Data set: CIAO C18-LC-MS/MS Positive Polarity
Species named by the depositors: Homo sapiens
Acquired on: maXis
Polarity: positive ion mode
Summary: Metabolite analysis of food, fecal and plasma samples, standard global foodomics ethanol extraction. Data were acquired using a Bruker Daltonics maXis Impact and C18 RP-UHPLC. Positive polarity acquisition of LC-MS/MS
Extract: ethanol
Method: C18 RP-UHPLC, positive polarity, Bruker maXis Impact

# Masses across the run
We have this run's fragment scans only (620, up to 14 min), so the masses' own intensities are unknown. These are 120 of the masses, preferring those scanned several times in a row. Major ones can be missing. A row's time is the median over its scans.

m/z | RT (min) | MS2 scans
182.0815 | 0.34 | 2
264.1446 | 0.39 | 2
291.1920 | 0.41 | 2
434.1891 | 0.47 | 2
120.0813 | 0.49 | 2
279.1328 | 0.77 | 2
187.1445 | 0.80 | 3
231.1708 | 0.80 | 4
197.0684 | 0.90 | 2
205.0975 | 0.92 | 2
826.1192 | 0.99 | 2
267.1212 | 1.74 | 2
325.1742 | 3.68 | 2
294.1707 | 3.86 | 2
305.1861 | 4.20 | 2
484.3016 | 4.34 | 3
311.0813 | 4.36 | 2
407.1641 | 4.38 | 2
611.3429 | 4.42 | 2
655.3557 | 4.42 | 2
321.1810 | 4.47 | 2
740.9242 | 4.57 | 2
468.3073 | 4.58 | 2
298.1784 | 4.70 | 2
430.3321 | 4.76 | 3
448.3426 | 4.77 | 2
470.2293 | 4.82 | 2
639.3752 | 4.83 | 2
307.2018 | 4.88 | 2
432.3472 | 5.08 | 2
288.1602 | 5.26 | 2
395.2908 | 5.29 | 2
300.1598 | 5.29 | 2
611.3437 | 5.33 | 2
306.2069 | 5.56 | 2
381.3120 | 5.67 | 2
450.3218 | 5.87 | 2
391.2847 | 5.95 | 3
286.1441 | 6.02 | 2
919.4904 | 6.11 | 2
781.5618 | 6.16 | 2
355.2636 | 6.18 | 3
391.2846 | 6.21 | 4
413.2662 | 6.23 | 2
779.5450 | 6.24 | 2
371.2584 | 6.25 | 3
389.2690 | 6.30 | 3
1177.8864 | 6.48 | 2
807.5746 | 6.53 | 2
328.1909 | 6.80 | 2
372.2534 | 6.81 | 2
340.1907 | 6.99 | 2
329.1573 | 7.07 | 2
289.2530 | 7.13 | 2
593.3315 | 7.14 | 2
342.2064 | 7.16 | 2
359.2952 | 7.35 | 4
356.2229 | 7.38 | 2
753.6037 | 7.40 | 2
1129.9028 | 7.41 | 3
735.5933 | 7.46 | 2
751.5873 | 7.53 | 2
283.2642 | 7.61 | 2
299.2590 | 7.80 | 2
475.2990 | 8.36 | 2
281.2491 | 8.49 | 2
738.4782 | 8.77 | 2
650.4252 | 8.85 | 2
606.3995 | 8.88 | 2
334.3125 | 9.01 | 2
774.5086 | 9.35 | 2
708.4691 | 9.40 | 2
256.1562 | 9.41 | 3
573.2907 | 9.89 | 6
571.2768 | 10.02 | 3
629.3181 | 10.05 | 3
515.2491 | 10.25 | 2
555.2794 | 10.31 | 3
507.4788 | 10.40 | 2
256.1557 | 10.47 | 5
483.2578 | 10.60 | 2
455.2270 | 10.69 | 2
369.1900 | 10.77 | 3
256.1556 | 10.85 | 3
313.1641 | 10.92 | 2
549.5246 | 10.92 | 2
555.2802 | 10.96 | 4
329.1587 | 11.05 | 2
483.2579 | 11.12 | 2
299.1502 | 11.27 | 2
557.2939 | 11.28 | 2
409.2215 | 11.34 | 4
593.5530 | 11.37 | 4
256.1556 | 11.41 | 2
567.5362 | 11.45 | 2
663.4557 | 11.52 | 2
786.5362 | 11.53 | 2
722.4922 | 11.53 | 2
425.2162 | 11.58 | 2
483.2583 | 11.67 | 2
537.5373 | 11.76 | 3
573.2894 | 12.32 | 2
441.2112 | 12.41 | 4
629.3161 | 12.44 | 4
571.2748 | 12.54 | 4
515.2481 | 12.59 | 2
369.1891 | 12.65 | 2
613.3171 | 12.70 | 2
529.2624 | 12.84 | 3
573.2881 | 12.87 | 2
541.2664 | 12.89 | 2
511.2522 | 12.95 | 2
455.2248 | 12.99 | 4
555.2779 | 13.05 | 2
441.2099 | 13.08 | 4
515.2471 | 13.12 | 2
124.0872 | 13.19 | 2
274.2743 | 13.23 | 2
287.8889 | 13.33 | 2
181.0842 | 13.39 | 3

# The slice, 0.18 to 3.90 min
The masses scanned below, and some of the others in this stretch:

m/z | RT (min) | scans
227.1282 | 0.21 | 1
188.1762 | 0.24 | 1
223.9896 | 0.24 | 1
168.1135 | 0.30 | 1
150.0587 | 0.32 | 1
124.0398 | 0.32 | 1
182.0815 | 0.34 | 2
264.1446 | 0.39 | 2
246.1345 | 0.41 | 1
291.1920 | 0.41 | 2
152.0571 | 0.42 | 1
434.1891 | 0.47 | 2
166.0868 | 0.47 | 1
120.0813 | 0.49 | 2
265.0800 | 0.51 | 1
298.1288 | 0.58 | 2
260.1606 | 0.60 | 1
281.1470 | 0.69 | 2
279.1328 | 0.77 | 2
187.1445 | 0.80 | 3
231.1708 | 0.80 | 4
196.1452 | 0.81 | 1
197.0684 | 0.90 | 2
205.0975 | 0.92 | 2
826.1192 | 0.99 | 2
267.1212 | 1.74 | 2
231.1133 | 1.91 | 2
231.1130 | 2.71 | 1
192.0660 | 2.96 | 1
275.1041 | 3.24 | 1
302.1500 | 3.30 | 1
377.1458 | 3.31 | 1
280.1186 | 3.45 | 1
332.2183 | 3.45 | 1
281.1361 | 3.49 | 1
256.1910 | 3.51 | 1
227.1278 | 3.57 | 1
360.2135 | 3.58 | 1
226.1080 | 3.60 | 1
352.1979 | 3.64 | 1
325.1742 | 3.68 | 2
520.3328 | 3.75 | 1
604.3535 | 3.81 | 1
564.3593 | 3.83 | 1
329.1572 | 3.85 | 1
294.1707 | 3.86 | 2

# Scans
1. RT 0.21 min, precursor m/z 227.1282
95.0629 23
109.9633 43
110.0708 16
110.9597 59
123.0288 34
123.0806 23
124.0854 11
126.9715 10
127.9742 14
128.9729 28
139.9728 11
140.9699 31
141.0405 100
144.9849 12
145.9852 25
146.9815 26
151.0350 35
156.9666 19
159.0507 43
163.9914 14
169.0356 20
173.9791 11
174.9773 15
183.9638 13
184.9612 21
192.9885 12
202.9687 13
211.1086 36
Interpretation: Best ion formula, uncertain: C12H19O4+. The call may need more than this one scan. Some main peaks are unassigned, so the spectrum may be mixed.

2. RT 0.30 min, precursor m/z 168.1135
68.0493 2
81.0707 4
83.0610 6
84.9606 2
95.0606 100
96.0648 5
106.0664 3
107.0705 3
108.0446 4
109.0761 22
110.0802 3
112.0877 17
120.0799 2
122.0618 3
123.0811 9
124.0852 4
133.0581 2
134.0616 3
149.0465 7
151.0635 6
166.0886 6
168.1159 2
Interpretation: C8H14N3O+; most likely C8H13N3O as [M+H]+. No structure assigned. Confidence 0.93.
Peak formulas, by exact mass: 83.0610 C4H7N2+ | 95.0606 C5H7N2+ | 108.0446 C6H6NO+ | 109.0761 C6H9N2+ | 112.0877 C5H10N3+

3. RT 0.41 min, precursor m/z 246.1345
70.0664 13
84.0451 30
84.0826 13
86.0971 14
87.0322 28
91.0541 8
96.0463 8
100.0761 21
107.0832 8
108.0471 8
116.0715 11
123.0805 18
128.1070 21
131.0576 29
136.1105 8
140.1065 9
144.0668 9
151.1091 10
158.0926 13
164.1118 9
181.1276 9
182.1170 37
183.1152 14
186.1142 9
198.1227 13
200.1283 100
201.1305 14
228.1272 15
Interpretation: Best ion formula, uncertain: C11H20NO5+. Confidence 0.89. Class: Carboxylic acids and derivatives.
Peak formulas, by exact mass: 84.0451 C4H6NO+ | 86.0971 C5H12N+ | 91.0541 C7H7+ | 100.0761 C5H10NO+ | 116.0715 C5H10NO2+ | 128.1070 C7H14NO+ | 140.1065 C8H14NO+ | 144.0668 C6H10NO3+ | 200.1283 C10H18NO3+

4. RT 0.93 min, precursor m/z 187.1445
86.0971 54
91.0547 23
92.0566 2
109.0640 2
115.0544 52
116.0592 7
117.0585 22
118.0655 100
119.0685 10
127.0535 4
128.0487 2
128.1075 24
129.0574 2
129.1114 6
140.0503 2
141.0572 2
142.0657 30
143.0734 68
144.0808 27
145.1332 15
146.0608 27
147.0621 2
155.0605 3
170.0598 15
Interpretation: Tentatively N-(5-acetamidopentyl)acetamide, CC(=O)NCCCCCNC(C)=O (C9H18N2O2, [M+H]+). Some main peaks are unassigned, so the spectrum may be mixed.

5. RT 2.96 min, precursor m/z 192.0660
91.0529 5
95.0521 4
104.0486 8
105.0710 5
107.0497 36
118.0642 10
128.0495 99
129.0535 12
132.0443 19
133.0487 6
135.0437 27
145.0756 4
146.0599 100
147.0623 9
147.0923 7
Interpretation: Likely (2-oxo-2,3-dihydro-1H-indol-3-yl)acetic acid, O=C(O)CC1C(O)=Nc2ccccc21 (C10H9NO3, [M+H]+). Confidence 0.85. Class: Indoles and derivatives.
Chance of each structure for C10H9NO3 [M+H]+: 0.85 (2-oxo-2,3-dihydro-1H-indol-3-yl)acetic acid, O=C(O)CC1C(O)=Nc2ccccc21 | 0.15 none of these
Peak formulas, by exact mass: 105.0710 C8H9+ | 107.0497 C7H7O+ | 128.0495 C9H6N+ | 132.0443 C8H6NO+ | 135.0437 C8H7O2+ | 146.0599 C9H8NO+

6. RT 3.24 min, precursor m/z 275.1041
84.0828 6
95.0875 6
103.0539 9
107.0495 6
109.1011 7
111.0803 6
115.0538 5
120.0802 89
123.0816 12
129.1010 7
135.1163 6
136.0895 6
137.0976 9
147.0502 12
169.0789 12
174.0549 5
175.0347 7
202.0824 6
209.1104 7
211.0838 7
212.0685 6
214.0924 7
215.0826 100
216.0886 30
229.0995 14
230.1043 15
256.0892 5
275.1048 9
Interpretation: C14H15N2O4+; most likely C14H14N2O4 as [M+H]+. No structure assigned. A better scan would help confirm this. Confidence 0.73.
Peak formulas, by exact mass: 103.0539 C8H7+ | 107.0495 C7H7O+ | 111.0803 C7H11O+ | 115.0538 C9H7+ | 120.0802 C8H10N+ | 174.0549 C10H8NO2+ | 215.0826 C12H11N2O2+ | 275.1048 C14H15N2O4+ precursor

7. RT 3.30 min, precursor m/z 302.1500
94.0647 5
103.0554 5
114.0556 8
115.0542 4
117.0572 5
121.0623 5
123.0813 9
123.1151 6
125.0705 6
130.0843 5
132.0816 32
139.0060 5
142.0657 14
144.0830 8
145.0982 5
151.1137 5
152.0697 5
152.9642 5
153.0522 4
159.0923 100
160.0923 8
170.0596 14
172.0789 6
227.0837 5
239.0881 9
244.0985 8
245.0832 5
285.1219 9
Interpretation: Likely trp-pro, NC(Cc1c[nH]c2ccccc12)C(=O)N1CCCC1C(=O)O or a close isomer (C16H19N3O3, [M+H]+). Confidence 0.78. Class: Carboxylic acids and derivatives.
Peak formulas, by exact mass: 94.0647 C6H8N+ | 103.0554 C8H7+ | 114.0556 C5H8NO2+ | 115.0542 C9H7+ | 125.0705 C6H9N2O+ | 132.0816 C9H10N+ | 142.0657 C10H8N+ | 145.0982 C6H13N2O2+ | 159.0923 C10H11N2+ | 170.0596 C11H8NO+ | 244.0985 C14H14NO3+

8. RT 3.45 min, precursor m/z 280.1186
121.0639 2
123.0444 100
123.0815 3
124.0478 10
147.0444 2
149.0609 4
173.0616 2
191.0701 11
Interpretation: Ion formula C14H18NO5+; adduct and structure open. Confidence 0.96.
Peak formulas, by exact mass: 149.0609 C9H9O2+ | 191.0701 C11H11O3+

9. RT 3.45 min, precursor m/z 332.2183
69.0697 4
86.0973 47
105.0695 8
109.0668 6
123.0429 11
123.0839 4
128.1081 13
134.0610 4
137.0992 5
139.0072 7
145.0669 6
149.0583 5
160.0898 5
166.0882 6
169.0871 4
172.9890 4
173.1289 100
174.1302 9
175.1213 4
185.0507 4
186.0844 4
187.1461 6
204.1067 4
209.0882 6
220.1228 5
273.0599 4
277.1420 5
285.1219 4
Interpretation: C15H30N3O5+; most likely C15H29N3O5 as [M+H]+. No structure assigned. Confidence 0.74. Class: Carboxylic acids and derivatives.
Chance of each structure for C15H29N3O5 [M+H]+: 0.15 Ser-Ile-Ile, CCC(C)C(NC(=O)C(NC(=O)C(N)CO)C(C)CC)C(=O)O | 0.08 Ile-Ser-Ile, CCC(C)C(N)C(=O)NC(CO)C(=O)NC(C(=O)O)C(C)CC | 0.07 Thr-Val-Ile, CCC(C)C(NC(=O)C(NC(=O)C(N)C(C)O)C(C)C)C(=O)O | 0.06 Ser-Leu-Leu, CC(C)CC(NC(=O)C(CC(C)C)NC(=O)C(N)CO)C(=O)O | 0.04 Ser-Leu-Ile, CCC(C)C(NC(=O)C(CC(C)C)NC(=O)C(N)CO)C(=O)O | 0.60 none of these
Peak formulas, by exact mass: 69.0697 C5H9+ | 86.0973 C5H12N+ | 105.0695 C8H9+ | 128.1081 C7H14NO+ | 134.0610 C8H8NO+ | 169.0871 C9H13O3+ | 173.1289 C8H17N2O2+

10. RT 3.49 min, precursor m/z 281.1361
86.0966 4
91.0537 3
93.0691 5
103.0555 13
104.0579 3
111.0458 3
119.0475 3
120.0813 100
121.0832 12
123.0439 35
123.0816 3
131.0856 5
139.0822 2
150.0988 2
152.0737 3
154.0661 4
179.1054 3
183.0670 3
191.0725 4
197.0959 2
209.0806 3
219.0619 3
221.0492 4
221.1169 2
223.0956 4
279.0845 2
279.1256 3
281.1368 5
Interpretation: Low-mass fragments fit 120.0813 C8H10N+. Possible markers: 120.0813 (phenylalanine immonium).

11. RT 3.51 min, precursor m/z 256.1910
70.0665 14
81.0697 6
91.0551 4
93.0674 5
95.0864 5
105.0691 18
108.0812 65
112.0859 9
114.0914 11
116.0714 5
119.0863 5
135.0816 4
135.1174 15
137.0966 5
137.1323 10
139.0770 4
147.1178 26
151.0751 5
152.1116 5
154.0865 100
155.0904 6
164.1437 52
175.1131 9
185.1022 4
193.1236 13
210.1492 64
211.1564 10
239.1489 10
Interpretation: C14H26NO3+; most likely C14H25NO3 as [M+H]+. No structure assigned. Confidence 0.84.
Peak formulas, by exact mass: 81.0697 C6H9+ | 95.0864 C7H11+ | 108.0812 C7H10N+ | 114.0914 C6H12NO+ | 116.0714 C5H10NO2+ | 119.0863 C9H11+ | 135.1174 C10H15+ | 137.0966 C9H13O+ | 137.1323 C10H17+ | 147.1178 C11H15+ | 154.0865 C8H12NO2+ | 164.1437 C11H18N+ | 175.1131 C12H15O+ | 193.1236 C12H17O2+ | 210.1492 C12H20NO2+

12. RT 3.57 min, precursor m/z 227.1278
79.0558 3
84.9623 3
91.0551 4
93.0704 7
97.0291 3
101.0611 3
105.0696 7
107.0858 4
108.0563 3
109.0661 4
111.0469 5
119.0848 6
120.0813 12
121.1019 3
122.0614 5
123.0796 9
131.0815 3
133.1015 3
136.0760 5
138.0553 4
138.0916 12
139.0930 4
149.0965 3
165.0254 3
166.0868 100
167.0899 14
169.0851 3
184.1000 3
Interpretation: Low-mass fragments fit 120.0813 C8H10N+, 105.0696 C8H9+, 93.0704 C7H9+.

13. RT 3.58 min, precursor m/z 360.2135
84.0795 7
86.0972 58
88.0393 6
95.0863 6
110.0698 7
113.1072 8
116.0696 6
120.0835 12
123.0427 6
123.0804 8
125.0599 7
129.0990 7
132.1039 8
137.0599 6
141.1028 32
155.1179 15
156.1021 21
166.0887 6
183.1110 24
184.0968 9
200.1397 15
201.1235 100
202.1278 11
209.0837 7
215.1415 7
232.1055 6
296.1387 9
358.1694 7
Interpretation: C16H30N3O6+; most likely C16H29N3O6 as [M+H]+. No structure assigned. Confidence 0.94.
Peak formulas, by exact mass: 86.0972 C5H12N+ | 88.0393 C3H6NO2+ | 95.0863 C7H11+ | 113.1072 C6H13N2+ | 125.0599 C7H9O2+ | 141.1028 C7H13N2O+ | 155.1179 C8H15N2O+ | 156.1021 C8H14NO2+ | 184.0968 C9H14NO3+ | 200.1397 C9H18N3O2+ | 201.1235 C9H17N2O3+

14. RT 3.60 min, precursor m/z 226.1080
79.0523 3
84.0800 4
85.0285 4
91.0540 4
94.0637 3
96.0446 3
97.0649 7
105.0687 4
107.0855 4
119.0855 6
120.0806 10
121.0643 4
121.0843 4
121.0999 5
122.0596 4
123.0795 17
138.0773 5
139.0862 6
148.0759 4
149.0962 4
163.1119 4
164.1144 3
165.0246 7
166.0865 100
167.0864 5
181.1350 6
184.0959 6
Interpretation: Ion formula C11H16NO4+; adduct and structure open. Confidence 0.98.
Peak formulas, by exact mass: 85.0285 C4H5O2+ | 97.0649 C6H9O+ | 119.0855 C9H11+ | 120.0806 C8H10N+ | 121.0643 C8H9O+ | 122.0596 C7H8NO+ | 138.0773 C4H12NO4+ | 166.0865 C9H12NO2+

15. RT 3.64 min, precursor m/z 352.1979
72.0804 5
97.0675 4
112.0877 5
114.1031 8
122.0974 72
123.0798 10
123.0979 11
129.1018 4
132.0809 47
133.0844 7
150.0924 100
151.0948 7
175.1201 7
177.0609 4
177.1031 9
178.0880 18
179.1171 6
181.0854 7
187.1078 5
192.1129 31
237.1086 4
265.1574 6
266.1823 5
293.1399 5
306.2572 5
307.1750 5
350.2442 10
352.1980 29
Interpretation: Low-mass fragments fit 150.0924 C9H12NO+, 132.0809 C9H10N+, 122.0974 C8H12N+.

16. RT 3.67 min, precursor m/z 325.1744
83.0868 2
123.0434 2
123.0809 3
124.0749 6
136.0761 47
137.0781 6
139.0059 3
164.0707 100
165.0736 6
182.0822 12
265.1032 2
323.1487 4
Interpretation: Best ion formula, uncertain: C16H25N2O5+. The call may need more than this one scan. Confidence 0.54.
Peak formulas, by exact mass: 136.0761 C8H10NO+ | 164.0707 C9H10NO2+ | 182.0822 C9H12NO3+

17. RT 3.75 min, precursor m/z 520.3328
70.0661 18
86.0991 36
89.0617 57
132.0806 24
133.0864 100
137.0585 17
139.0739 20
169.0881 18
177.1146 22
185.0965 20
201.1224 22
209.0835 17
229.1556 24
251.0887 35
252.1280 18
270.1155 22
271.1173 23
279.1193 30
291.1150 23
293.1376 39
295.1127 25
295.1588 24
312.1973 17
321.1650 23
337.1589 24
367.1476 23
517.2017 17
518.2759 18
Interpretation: Best ion formula, uncertain: C22H50NO12+. A better scan would help confirm this.

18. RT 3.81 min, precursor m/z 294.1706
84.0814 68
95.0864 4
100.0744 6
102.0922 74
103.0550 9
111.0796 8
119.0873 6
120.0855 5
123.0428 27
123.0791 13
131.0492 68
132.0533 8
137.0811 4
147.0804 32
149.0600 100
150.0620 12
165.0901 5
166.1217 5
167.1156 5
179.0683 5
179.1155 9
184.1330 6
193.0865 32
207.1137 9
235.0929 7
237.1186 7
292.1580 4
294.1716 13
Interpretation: Best ion formula, uncertain: C16H24NO4+. A better scan would help confirm this. Confidence 0.77.
Peak formulas, by exact mass: 84.0814 C5H10N+ | 95.0864 C7H11+ | 102.0922 C5H12NO+ | 103.0550 C8H7+ | 131.0492 C9H7O+ | 137.0811 C5H13O4+ | 147.0804 C10H11O+ | 149.0600 C9H9O2+ | 184.1330 C10H18NO2+ | 193.0865 C11H13O3+ | 294.1716 C16H24NO4+ precursor

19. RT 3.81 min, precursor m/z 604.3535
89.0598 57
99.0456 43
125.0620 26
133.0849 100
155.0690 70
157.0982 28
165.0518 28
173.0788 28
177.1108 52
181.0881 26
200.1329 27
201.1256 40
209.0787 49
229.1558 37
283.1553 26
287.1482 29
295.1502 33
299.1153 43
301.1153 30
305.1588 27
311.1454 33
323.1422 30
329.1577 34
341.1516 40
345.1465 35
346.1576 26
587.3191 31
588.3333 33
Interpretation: Ion formula C26H54NO14+; adduct and structure open. A better scan would help confirm this.

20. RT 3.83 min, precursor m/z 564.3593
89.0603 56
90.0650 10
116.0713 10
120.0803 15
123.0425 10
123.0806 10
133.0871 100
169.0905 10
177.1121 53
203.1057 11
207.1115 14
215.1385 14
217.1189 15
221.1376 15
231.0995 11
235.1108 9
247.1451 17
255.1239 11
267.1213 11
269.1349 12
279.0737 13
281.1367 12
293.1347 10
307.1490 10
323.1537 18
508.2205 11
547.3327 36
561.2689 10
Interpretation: Likely dodecaethylene glycol, OCCOCCOCCOCCOCCOCCOCCOCCOCCOCCOCCOCCO (C24H50O13, [M+NH4]+). Confidence 0.81. Class: Organooxygen compounds.
Chance of each structure for C24H50O13 [M+NH4]+: 0.81 dodecaethylene glycol, OCCOCCOCCOCCOCCOCCOCCOCCOCCOCCOCCOCCO | 0.19 none of these
Peak formulas, by exact mass: 89.0603 C4H9O2+ | 133.0871 C6H13O3+ | 177.1121 C8H17O4+ | 547.3327 C24H51O13+

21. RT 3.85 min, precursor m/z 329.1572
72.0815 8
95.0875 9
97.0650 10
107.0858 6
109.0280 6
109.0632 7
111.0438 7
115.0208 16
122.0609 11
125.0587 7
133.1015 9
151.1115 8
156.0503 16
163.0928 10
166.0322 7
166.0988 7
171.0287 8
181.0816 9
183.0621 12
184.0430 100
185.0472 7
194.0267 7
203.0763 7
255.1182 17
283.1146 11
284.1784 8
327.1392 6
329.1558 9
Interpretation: Losses from the precursor: C2H6O to 283.1146. Low-mass fragments fit 133.1015 C10H13+, 122.0609 C7H8NO+, 107.0858 C8H11+, 97.0650 C6H9O+, 72.0815 C4H10N+.

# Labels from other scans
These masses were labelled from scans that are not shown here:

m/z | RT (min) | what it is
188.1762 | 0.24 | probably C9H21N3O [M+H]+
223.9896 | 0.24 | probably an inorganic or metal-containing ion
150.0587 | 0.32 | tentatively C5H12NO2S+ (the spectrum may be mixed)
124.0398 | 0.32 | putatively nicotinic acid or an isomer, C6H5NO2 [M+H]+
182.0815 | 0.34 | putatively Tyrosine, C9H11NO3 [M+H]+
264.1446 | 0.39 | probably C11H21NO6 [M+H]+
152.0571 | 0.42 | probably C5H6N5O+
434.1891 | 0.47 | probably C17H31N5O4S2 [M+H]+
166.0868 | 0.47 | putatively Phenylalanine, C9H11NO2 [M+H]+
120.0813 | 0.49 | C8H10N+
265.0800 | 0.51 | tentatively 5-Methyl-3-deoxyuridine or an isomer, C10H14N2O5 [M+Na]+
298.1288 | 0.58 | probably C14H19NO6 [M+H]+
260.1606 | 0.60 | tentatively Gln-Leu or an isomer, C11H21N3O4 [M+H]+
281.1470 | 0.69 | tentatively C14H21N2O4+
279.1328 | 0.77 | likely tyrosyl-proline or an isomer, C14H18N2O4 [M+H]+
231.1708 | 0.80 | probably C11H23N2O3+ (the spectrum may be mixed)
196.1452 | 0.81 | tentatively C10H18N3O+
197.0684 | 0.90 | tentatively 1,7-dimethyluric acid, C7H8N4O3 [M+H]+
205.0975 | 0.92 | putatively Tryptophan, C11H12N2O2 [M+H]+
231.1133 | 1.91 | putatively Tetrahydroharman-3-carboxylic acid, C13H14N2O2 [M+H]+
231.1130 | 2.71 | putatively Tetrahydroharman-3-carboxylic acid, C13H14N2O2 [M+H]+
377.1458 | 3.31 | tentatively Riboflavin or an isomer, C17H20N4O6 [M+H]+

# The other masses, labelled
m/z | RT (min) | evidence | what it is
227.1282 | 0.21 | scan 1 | tentatively C12H19O4+ (the spectrum may be mixed)
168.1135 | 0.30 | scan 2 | probably C8H13N3O [M+H]+
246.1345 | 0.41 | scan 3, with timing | probably [M+H-H2O]+ of the molecule that gives 264.1446 (C11H21NO6)
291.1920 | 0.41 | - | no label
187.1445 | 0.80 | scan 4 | tentatively N-(5-acetamidopentyl)acetamide, C9H18N2O2 [M+H]+ (the spectrum may be mixed)
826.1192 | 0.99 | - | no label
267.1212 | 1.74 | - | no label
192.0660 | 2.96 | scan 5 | likely (2-oxo-2,3-dihydro-1H-indol-3-yl)acetic acid, C10H9NO3 [M+H]+
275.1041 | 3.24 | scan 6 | probably C14H14N2O4 [M+H]+
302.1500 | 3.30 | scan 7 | likely trp-pro or an isomer, C16H19N3O3 [M+H]+
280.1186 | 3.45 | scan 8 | C14H18NO5+
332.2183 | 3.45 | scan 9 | probably C15H29N3O5 [M+H]+
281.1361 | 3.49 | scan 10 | no label
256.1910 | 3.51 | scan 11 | probably C14H25NO3 [M+H]+
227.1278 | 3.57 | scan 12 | no label
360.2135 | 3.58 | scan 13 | probably C16H29N3O6 [M+H]+
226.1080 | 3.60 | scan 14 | C11H16NO4+
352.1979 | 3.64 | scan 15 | no label
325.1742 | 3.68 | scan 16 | tentatively C16H25N2O5+
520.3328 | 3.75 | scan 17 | tentatively C22H50NO12+
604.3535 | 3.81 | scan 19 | probably C26H54NO14+
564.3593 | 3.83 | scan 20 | likely dodecaethylene glycol, C24H50O13 [M+NH4]+, usually a lab contaminant
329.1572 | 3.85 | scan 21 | no label
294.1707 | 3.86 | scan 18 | tentatively C16H24NO4+

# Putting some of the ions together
- At 0.39 min, 2 masses probably come from one molecule, C11H21NO6: 264.1446 [M+H]+ and 246.1345 [M+H-H2O]+.